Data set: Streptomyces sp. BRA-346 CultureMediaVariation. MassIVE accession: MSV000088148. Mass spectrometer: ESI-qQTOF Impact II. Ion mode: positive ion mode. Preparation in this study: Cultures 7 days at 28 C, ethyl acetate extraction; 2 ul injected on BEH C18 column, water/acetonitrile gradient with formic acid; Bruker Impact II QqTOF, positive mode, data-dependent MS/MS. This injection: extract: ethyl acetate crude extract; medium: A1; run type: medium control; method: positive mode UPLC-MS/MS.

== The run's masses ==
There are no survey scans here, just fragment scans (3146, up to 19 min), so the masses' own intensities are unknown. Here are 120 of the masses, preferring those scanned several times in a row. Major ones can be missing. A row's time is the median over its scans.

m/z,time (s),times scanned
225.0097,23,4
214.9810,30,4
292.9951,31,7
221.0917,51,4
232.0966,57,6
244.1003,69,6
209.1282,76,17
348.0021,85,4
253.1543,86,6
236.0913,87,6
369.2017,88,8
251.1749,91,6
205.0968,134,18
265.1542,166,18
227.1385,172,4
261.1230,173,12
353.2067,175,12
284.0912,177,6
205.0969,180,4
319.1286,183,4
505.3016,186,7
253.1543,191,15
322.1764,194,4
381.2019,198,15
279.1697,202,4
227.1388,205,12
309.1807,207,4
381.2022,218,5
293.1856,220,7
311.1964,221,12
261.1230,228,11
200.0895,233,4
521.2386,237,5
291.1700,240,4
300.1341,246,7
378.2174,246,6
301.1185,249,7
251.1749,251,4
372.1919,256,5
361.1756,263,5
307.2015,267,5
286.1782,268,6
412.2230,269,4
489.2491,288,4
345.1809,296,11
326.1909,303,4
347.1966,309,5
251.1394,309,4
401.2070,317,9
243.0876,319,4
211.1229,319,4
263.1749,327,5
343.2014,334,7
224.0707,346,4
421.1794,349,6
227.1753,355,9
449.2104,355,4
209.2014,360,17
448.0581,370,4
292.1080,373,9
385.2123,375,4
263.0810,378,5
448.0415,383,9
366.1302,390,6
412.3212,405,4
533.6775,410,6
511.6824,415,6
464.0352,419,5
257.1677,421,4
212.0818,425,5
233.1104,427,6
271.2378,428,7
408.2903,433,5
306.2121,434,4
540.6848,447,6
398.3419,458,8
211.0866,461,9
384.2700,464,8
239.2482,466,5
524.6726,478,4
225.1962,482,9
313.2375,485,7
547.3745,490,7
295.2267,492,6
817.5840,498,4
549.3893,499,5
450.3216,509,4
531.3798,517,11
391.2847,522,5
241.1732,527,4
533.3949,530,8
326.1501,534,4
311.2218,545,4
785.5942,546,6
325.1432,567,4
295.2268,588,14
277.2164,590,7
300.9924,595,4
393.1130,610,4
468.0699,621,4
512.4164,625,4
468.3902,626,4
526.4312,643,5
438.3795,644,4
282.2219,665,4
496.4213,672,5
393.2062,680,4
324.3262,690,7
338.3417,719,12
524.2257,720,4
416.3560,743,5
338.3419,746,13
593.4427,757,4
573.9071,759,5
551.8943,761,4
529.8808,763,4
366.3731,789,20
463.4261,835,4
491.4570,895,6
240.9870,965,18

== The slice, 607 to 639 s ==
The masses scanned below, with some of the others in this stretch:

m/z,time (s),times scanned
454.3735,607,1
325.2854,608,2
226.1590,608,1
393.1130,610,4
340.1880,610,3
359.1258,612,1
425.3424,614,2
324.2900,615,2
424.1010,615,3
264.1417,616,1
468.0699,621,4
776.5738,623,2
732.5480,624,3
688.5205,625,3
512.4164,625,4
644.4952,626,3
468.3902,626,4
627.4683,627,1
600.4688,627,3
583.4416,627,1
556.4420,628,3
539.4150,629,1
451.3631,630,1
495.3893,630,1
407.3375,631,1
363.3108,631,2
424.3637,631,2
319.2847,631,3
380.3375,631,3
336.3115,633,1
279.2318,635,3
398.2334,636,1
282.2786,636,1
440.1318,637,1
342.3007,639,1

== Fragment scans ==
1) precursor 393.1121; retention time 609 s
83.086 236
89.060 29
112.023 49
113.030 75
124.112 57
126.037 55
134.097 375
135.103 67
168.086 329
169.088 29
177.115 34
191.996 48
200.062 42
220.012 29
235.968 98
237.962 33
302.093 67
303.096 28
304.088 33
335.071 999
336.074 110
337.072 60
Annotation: Small ions: 134.097 C9H12N+, 124.112 C8H14N+, 83.086 C6H11+.

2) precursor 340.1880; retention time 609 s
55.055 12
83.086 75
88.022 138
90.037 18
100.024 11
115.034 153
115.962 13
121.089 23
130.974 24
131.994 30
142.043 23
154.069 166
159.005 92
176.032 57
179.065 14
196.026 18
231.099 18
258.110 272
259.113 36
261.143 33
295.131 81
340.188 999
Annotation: Likely formula C17H29N3S2 ([M+H]+, ion C17H30N3S2+). (p = 0.76).
Fragment ions:
  83.086: C6H11+
  88.022: C3H6NS+
  90.037: C3H8NS+
  115.034: C4H7N2S+
  115.962: C3H2NS2+
  130.974: C3H3N2S2+
  131.994: C4H6NS2+
  142.043: C5H8N3S+
  154.069: C8H12NS+
  159.005: C5H7N2S2+
  176.032: C5H10N3S2+
  179.065: C9H11N2S+
  196.026: C9H10NS2+
  231.099: C10H19N2S2+
  258.110: C11H20N3S2+ loss of C6H10
  261.143: C15H21N2S+
  295.131: C15H23N2S2+ loss of C2H7N
  340.188: C17H30N3S2+ (precursor)

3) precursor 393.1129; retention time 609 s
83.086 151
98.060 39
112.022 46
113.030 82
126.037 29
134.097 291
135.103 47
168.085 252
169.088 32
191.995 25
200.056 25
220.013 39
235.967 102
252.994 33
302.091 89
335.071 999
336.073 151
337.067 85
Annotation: Small ions: 134.097 C9H12N+, 83.086 C6H11+.

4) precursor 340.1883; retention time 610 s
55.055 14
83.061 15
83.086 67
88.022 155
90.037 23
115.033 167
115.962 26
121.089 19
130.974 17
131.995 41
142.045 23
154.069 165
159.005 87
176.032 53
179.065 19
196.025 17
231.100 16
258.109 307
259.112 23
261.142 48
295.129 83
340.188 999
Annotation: Likely formula C17H29N3S2 ([M+H]+, ion C17H30N3S2+). (p = 0.76).
Fragment ions:
  55.055: C4H7+
  83.061: C4H7N2+
  83.086: C6H11+
  88.022: C3H6NS+
  90.037: C3H8NS+
  115.033: C4H7N2S+
  115.962: C3H2NS2+
  130.974: C3H3N2S2+
  131.995: C4H6NS2+
  142.045: C5H8N3S+
  154.069: C8H12NS+
  159.005: C5H7N2S2+
  176.032: C5H10N3S2+
  179.065: C9H11N2S+
  196.025: C9H10NS2+
  231.100: C10H19N2S2+
  258.109: C11H20N3S2+ loss of C6H10
  261.142: C15H21N2S+
  295.129: C15H23N2S2+ loss of C2H7N
  340.188: C17H30N3S2+ (precursor)

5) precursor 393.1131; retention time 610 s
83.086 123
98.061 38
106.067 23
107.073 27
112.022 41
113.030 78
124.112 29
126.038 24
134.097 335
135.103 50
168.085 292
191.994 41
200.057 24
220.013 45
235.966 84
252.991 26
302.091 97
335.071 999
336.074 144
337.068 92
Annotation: Small ions: 134.097 C9H12N+, 83.086 C6H11+.

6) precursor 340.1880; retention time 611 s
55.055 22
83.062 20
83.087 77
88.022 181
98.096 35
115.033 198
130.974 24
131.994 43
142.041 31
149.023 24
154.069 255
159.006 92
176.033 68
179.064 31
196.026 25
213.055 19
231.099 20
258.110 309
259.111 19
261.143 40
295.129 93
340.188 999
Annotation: Likely formula C17H29N3S2 ([M+H]+, ion C17H30N3S2+). (p = 0.76).
Fragment ions:
  88.022: C3H6NS+
  98.096: C6H12N+
  115.033: C4H7N2S+
  130.974: C3H3N2S2+
  131.994: C4H6NS2+
  154.069: C8H12NS+
  176.033: C5H10N3S2+
  179.064: C9H11N2S+
  196.026: C9H10NS2+
  231.099: C10H19N2S2+
  258.110: C11H20N3S2+ loss of C6H10
  261.143: C15H21N2S+
  340.188: C17H30N3S2+ (precursor)

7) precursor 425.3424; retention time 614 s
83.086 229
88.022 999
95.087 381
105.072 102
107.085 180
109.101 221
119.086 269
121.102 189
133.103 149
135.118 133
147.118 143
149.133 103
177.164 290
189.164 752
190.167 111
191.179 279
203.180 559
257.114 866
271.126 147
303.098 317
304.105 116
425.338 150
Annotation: Composition C29H45O2+; not identified further. (p = 0.96). Class: Prenol lipids. A better scan would help confirm this.
Fragment ions:
  83.086: C6H11+
  95.087: C7H11+
  109.101: C8H13+
  119.086: C9H11+
  121.102: C9H13+
  135.118: C10H15+
  147.118: C11H15+
  149.133: C11H17+
  177.164: C13H21+
  189.164: C14H21+
  203.180: C15H23+
  425.338: C29H45O2+ (precursor)

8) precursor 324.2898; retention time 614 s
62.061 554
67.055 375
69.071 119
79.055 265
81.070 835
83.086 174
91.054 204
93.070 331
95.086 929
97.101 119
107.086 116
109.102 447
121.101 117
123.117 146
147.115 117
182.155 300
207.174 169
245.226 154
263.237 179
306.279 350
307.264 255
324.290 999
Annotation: Fragments are those of a N-acylethanolamine. Mass fits NAE 18:2, C20H37NO2, as [M+H]+.
Fragment ions:
  62.061: C2H8NO+
  67.055: C5H7+
  79.055: C6H7+
  81.070: C6H9+
  83.086: C6H11+
  91.054: C7H7+
  93.070: C7H9+
  95.086: C7H11+
  97.101: C7H13+
  107.086: C8H11+
  109.102: C8H13+
  121.101: C9H13+
  123.117: C9H15+
  182.155: C11H20NO+
  207.174: C14H23O+
  245.226: C18H29+
  263.237: C18H31O+ loss of C2H7NO
  306.279: C20H36NO+ loss of H2O
  307.264: C20H35O2+ loss of NH3
  324.290: C20H38NO2+ (precursor)

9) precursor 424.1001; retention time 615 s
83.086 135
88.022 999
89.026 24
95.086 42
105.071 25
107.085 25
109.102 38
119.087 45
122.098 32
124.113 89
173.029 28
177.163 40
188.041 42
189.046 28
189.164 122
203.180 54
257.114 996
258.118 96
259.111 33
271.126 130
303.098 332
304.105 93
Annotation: Tentative formulas, best first: C18H22N3O5S2+ 0.50. If right, neutral C18H21N3O5S2, [M+H]+. If C18H22N3O5S2+: assigned ions: 271.126 C16H19N2S+, 124.113 C8H14N+, 119.087 C9H11+, 95.086 C7H11+, 88.022 C3H6NS+, 83.086 C6H11+.

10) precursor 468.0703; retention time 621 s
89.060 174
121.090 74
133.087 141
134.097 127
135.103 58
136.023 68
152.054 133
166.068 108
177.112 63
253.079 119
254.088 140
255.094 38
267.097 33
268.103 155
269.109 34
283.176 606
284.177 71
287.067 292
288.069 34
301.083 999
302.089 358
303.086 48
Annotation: Small ions: 134.097 C9H12N+, 133.087 C6H13O3+, 89.060 C4H9O2+.

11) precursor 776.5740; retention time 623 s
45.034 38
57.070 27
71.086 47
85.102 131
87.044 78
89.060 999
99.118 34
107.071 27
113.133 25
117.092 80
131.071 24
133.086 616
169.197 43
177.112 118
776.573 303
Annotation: Likely formula C38H78O14 ([M+NH4]+, ion C38H82NO14+). (p = 0.90). Class: Organooxygen compounds.
Fragment ions:
  71.086: C5H11+
  85.102: C6H13+
  87.044: C4H7O2+
  89.060: C4H9O2+
  117.092: C6H13O2+
  133.086: C6H13O3+
  177.112: C8H17O4+
  776.573: C38H82NO14+ (precursor)

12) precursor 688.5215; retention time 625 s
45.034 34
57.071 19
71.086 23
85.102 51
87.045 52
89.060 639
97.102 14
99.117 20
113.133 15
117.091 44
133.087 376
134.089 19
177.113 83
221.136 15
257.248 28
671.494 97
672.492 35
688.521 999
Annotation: Likely formula C34H70O12 ([M+NH4]+, ion C34H74NO12+). (p = 0.97). Class: Organooxygen compounds.
Candidates for C34H70O12 [M+NH4]+, with the chance of each:
  CCCCCCCCCCCCOCCOCCOCCOCCOCCOCCOCCOCCOCCOCCOCCO (46%)
  CCCCCCCCCCOCC(C)OCC(C)OCCOCCOCCOCCOCCOCCOCCOCCOCCO (in silico) (6%)
  something else (48%)
Fragment ions:
  45.034: C2H5O+
  85.102: C6H13+
  87.045: C4H7O2+
  89.060: C4H9O2+
  117.091: C6H13O2+
  133.087: C6H13O3+
  177.113: C8H17O4+
  257.248: C16H33O2+
  671.494: C34H71O12+ loss of NH3
  672.492: C33H70NO12+ loss of CH4
  688.521: C34H74NO12+ (precursor)

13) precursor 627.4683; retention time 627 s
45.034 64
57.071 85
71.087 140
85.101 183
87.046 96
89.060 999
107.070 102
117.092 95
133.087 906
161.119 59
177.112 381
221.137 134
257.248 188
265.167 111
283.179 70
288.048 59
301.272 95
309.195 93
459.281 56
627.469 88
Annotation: Tentatively CCCCCCCCCCCCOCCOCCOCCOCCOCCOCCOCCOCCOCCOCCO or a related isomer (C32H66O11, [M+H]+). (p = 0.53). Class: Organooxygen compounds.
Fragment ions:
  45.034: C2H5O+
  57.071: C4H9+
  85.101: C6H13+
  89.060: C4H9O2+
  107.070: C4H11O3+
  117.092: C6H13O2+
  133.087: C6H13O3+
  177.112: C8H17O4+
  257.248: C16H33O2+
  459.281: C20H43O11+
  627.469: C32H67O11+ (precursor)

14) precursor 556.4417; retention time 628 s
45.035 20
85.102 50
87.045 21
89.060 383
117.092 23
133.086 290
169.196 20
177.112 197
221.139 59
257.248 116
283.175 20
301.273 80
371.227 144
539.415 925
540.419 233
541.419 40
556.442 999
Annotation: Tentatively Octaethylene glycol monododecyl ether, CCCCCCCCCCCCOCCOCCOCCOCCOCCOCCOCCOCCO or a related isomer (C28H58O9, [M+NH4]+). (p = 0.64). Class: Organooxygen compounds.
Fragment ions:
  85.102: C6H13+
  89.060: C4H9O2+
  133.086: C6H13O3+
  177.112: C8H17O4+
  221.139: C10H21O5+
  257.248: C16H33O2+
  301.273: C18H37O3+
  371.227: C16H35O9+
  539.415: C28H59O9+ loss of NH3
  556.442: C28H62NO9+ (precursor)

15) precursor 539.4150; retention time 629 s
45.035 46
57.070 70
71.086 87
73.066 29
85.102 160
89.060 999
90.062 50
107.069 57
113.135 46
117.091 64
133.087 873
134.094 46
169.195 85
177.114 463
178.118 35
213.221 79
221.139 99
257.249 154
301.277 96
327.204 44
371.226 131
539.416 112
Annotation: Comes out with scan 14, and the two masses fit one molecule, C28H58O9, as [M+NH4]+ there and [M+H]+ here. So this ion is probably C28H59O9+.
Candidates for C28H58O9 [M+H]+, with the chance of each:
  Octaethylene glycol monododecyl ether, CCCCCCCCCCCCOCCOCCOCCOCCOCCOCCOCCOCCO (50%)
  something else (50%)
Fragment ions:
  45.035: C2H5O+
  57.070: C4H9+
  71.086: C5H11+
  85.102: C6H13+
  89.060: C4H9O2+
  117.091: C6H13O2+
  133.087: C6H13O3+
  169.195: C12H25+
  213.221: C14H29O+
  221.139: C10H21O5+
  257.249: C16H33O2+
  327.204: C14H31O8+
  539.416: C28H59O9+ (precursor)

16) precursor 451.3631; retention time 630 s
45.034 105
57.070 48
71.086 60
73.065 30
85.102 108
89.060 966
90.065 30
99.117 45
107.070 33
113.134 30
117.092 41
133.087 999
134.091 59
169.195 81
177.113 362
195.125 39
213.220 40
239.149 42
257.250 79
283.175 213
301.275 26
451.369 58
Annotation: Composition C24H51O7+; not identified further. (p = 1.00). Class: Organooxygen compounds.
Fragment ions:
  45.034: C2H5O+
  57.070: C4H9+
  71.086: C5H11+
  85.102: C6H13+
  99.117: C7H15+
  117.092: C6H13O2+
  169.195: C12H25+
  239.149: C10H23O6+
  283.175: C12H27O7+
  451.369: C24H51O7+ (precursor)

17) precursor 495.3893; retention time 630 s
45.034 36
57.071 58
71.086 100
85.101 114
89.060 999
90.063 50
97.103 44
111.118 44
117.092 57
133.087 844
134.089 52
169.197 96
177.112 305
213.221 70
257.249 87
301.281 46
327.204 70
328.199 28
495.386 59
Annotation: Likely formula C26H54O8 ([M+H]+, ion C26H55O8+). (p = 0.95). Class: Organooxygen compounds.
Candidates for C26H54O8 [M+H]+, with the chance of each:
  Dodecylheptaglycol, CCCCCCCCCCCCOCCOCCOCCOCCOCCOCCOCCO (45%)
  CCCCCCCC(CCCC)OCCOCCOCCOCCOCCOCCOCCO (4%)
  CCCCCCCCCCC(C)OCCOCCOCCOCCOCCOCCOCCO (in silico) (3%)
  something else (48%)
Fragment ions:
  57.071: C4H9+
  71.086: C5H11+
  85.101: C6H13+
  89.060: C4H9O2+
  111.118: C8H15+
  117.092: C6H13O2+
  133.087: C6H13O3+
  177.112: C8H17O4+
  257.249: C16H33O2+
  327.204: C14H31O8+
  495.386: C26H55O8+ (precursor)

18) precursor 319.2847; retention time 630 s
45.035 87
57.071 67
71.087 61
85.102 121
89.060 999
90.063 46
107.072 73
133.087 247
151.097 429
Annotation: Level 2: Triethylene Glycol Monododecyl Ether | C18H38O4 | [M+H]+ | CCCCCCCCCCCCOCCOCCOCCO Chain isomers are possible.
Fragment ions:
  71.087: C5H11+
  85.102: C6H13+
  107.072: C4H11O3+
  151.097: C6H15O4+

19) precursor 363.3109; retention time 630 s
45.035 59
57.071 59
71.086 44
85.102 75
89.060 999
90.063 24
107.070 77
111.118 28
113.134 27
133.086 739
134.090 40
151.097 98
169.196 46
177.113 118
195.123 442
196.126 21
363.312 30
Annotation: Composition C20H43O5+; not identified further. (p = 1.00). Class: Organooxygen compounds.
Fragment ions:
  45.035: C2H5O+
  57.071: C4H9+
  71.086: C5H11+
  85.102: C6H13+
  107.070: C4H11O3+
  151.097: C6H15O4+
  169.196: C12H25+
  195.123: C8H19O5+
  363.312: C20H43O5+ (precursor)

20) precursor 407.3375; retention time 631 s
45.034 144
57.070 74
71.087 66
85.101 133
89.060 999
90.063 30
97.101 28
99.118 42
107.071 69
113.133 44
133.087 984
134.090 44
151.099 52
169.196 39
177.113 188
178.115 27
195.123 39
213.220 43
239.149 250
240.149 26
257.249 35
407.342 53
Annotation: C22H46O6, seen as [M+H]+. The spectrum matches Laureth-5, CCCCCCCCCCCCOCCOCCOCCOCCOCCO (MSI level 2). Branching and double-bond position are not determined by this spectrum. Class: Organic oxygen compounds > Organooxygen compounds.
Fragment ions:
  45.034: C2H5O+
  57.070: C4H9+
  85.101: C6H13+
  97.101: C7H13+
  99.118: C7H15+
  113.133: C8H17+
  169.196: C12H25+
  195.123: C8H19O5+
  239.149: C10H23O6+
  407.342: C22H47O6+ (precursor)

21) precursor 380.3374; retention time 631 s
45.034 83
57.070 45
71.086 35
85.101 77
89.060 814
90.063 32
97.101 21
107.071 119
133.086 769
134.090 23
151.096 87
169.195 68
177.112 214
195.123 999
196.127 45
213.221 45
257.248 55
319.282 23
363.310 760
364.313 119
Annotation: Likely 3,6,9,12-Tetraoxatetracosan-1-ol, CCCCCCCCCCCCOCCOCCOCCOCCO or a close isomer (C20H42O5, [M+NH4]+). (p = 0.82). Class: Organooxygen compounds.
Fragment ions:
  45.034: C2H5O+
  57.070: C4H9+
  85.101: C6H13+
  107.071: C4H11O3+
  151.096: C6H15O4+
  169.195: C12H25+
  195.123: C8H19O5+
  363.310: C20H43O5+ loss of NH3

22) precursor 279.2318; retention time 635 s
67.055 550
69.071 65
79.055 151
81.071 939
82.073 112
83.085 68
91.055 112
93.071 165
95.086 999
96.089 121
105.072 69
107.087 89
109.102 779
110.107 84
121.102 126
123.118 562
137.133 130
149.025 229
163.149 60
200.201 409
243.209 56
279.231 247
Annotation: Composition C18H31O2+; not identified further. (p = 1.00). Class: Fatty Acyls.
Fragment ions:
  67.055: C5H7+
  69.071: C5H9+
  79.055: C6H7+
  81.071: C6H9+
  91.055: C7H7+
  93.071: C7H9+
  95.086: C7H11+
  107.087: C8H11+
  109.102: C8H13+
  121.102: C9H13+
  123.118: C9H15+
  137.133: C10H17+
  163.149: C12H19+
  279.231: C18H31O2+ (precursor)

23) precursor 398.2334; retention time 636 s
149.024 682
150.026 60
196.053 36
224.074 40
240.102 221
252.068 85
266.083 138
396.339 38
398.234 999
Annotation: Likely Diethylamino hydroxybenzoyl hexyl benzoate, CCCCCCOC(=O)c1ccccc1C(=O)c1ccc(N(CC)CC)cc1O or a close isomer (C24H31NO4, [M+H]+). (p = 0.78).
Candidates for C24H31NO4 [M+H]+, with the chance of each:
  Diethylamino hydroxybenzoyl hexyl benzoate, CCCCCCOC(=O)c1ccccc1C(=O)c1ccc(N(CC)CC)cc1O (44%)
  hexyl 2-[3-(diethylamino)-2-hydroxybenzoyl]benzoate, CCCCCCOC(=O)c1ccccc1C(=O)c1cccc(N(CC)CC)c1O (3%)
  something else (53%)
Fragment ions:
  149.024: C8H5O3+
  240.102: C15H14NO2+
  398.234: C24H32NO4+ (precursor)

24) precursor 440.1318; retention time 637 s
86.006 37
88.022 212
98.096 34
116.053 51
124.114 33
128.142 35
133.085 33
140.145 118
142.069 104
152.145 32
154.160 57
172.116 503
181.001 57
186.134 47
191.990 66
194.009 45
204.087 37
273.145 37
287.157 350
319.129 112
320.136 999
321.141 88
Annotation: Small ions: 154.160 C10H20N+. Tentative formulas, best first: C19H26N3O5S2+ 0.09.

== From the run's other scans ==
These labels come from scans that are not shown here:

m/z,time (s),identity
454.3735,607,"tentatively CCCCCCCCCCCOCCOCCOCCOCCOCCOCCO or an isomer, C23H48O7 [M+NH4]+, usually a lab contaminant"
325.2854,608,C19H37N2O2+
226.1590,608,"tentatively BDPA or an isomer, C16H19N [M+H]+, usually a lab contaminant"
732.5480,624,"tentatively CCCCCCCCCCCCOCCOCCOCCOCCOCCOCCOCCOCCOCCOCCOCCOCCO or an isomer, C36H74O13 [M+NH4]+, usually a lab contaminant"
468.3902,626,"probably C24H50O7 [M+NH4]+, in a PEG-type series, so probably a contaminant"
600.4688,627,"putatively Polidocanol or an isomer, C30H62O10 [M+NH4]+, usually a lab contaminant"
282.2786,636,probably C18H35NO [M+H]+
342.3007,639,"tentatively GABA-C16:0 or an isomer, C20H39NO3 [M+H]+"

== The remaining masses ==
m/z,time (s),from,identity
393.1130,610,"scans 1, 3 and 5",unlabelled
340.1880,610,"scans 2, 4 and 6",probably C17H29N3S2 [M+H]+
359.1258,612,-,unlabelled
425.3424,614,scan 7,probably C29H45O2+
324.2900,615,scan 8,"NAE 18:2, C20H37NO2 [M+H]+"
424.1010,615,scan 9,unlabelled
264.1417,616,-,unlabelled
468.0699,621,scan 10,unlabelled
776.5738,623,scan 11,"probably C38H78O14 [M+NH4]+, in a PEG-type series, so probably a contaminant"
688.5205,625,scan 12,"probably C34H70O12 [M+NH4]+, in a PEG-type series, so probably a contaminant"
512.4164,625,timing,"probably [M+NH4]+ of the molecule that gives 495.3893 (C26H54O8), in a PEG-type series, so probably a contaminant"
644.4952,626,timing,"probably [M+NH4]+ of the molecule that gives 627.4683 (tentatively CCCCCCCCCCCCOCCOCCOCCOCCOCCOCCOCCOCCOCCOCCO or an isomer), usually a lab contaminant"
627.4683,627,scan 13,"tentatively CCCCCCCCCCCCOCCOCCOCCOCCOCCOCCOCCOCCOCCOCCO or an isomer, C32H66O11 [M+H]+, usually a lab contaminant"
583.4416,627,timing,"probably [M+H]+ of the molecule that gives 600.4688 (putatively Polidocanol or an isomer), usually a lab contaminant"
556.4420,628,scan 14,"tentatively Octaethylene glycol monododecyl ether or an isomer, C28H58O9 [M+NH4]+, usually a lab contaminant"
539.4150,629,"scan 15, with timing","probably [M+H]+ of the molecule that gives 556.4420 (tentatively Octaethylene glycol monododecyl ether or an isomer), usually a lab contaminant"
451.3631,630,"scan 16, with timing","probably [M+H]+ of the molecule that gives 468.3902 (C24H50O7), in a PEG-type series, so probably a contaminant"
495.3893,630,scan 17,"probably C26H54O8 [M+H]+, in a PEG-type series, so probably a contaminant"
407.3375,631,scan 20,"putatively Laureth-5 or an isomer, C22H46O6 [M+H]+, usually a lab contaminant"
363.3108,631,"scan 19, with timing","probably [M+H]+ of the molecule that gives 380.3375 (likely 3,6,9,12-Tetraoxatetracosan-1-ol or an isomer), usually a lab contaminant"
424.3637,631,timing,"probably [M+NH4]+ of the molecule that gives 407.3375 (putatively Laureth-5 or an isomer), usually a lab contaminant"
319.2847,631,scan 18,"putatively Triethylene Glycol Monododecyl Ether or an isomer, C18H38O4 [M+H]+, usually a lab contaminant"
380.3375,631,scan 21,"likely 3,6,9,12-Tetraoxatetracosan-1-ol or an isomer, C20H42O5 [M+NH4]+, usually a lab contaminant"
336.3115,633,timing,"probably [M+NH4]+ of the molecule that gives 319.2847 (putatively Triethylene Glycol Monododecyl Ether or an isomer), usually a lab contaminant"
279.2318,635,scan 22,C18H31O2+
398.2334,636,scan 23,"likely Diethylamino hydroxybenzoyl hexyl benzoate or an isomer, C24H31NO4 [M+H]+"
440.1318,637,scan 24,unlabelled

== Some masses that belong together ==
- At 626 s, 2 masses probably come from one molecule, C24H50O7, in a PEG-type series, so probably a contaminant: 468.3902 [M+NH4]+ and 451.3631 [M+H]+.
- At 627 s, 2 masses probably come from one molecule, tentatively CCCCCCCCCCCCOCCOCCOCCOCCOCCOCCOCCOCCOCCOCCO or an isomer (C32H66O11), usually a lab contaminant: 627.4683 [M+H]+ and 644.4952 [M+NH4]+.
- At 627 s, 2 masses probably come from one molecule, putatively Polidocanol or an isomer (C30H62O10), usually a lab contaminant: 600.4688 [M+NH4]+ and 583.4416 [M+H]+.
- At 628 s, 2 masses probably come from one molecule, tentatively Octaethylene glycol monododecyl ether or an isomer (C28H58O9), usually a lab contaminant: 556.4420 [M+NH4]+ and 539.4150 [M+H]+.
- At 630 s, 2 masses probably come from one molecule, C26H54O8, in a PEG-type series, so probably a contaminant: 495.3893 [M+H]+ and 512.4164 [M+NH4]+.
- At 631 s, 2 masses probably come from one molecule, putatively Laureth-5 or an isomer (C22H46O6), usually a lab contaminant: 407.3375 [M+H]+ and 424.3637 [M+NH4]+.
- At 631 s, 2 masses probably come from one molecule, putatively Triethylene Glycol Monododecyl Ether or an isomer (C18H38O4), usually a lab contaminant: 319.2847 [M+H]+ and 336.3115 [M+NH4]+.
- At 631 s, 2 masses probably come from one molecule, likely 3,6,9,12-Tetraoxatetracosan-1-ol or an isomer (C20H42O5), usually a lab contaminant: 380.3375 [M+NH4]+ and 363.3108 [M+H]+.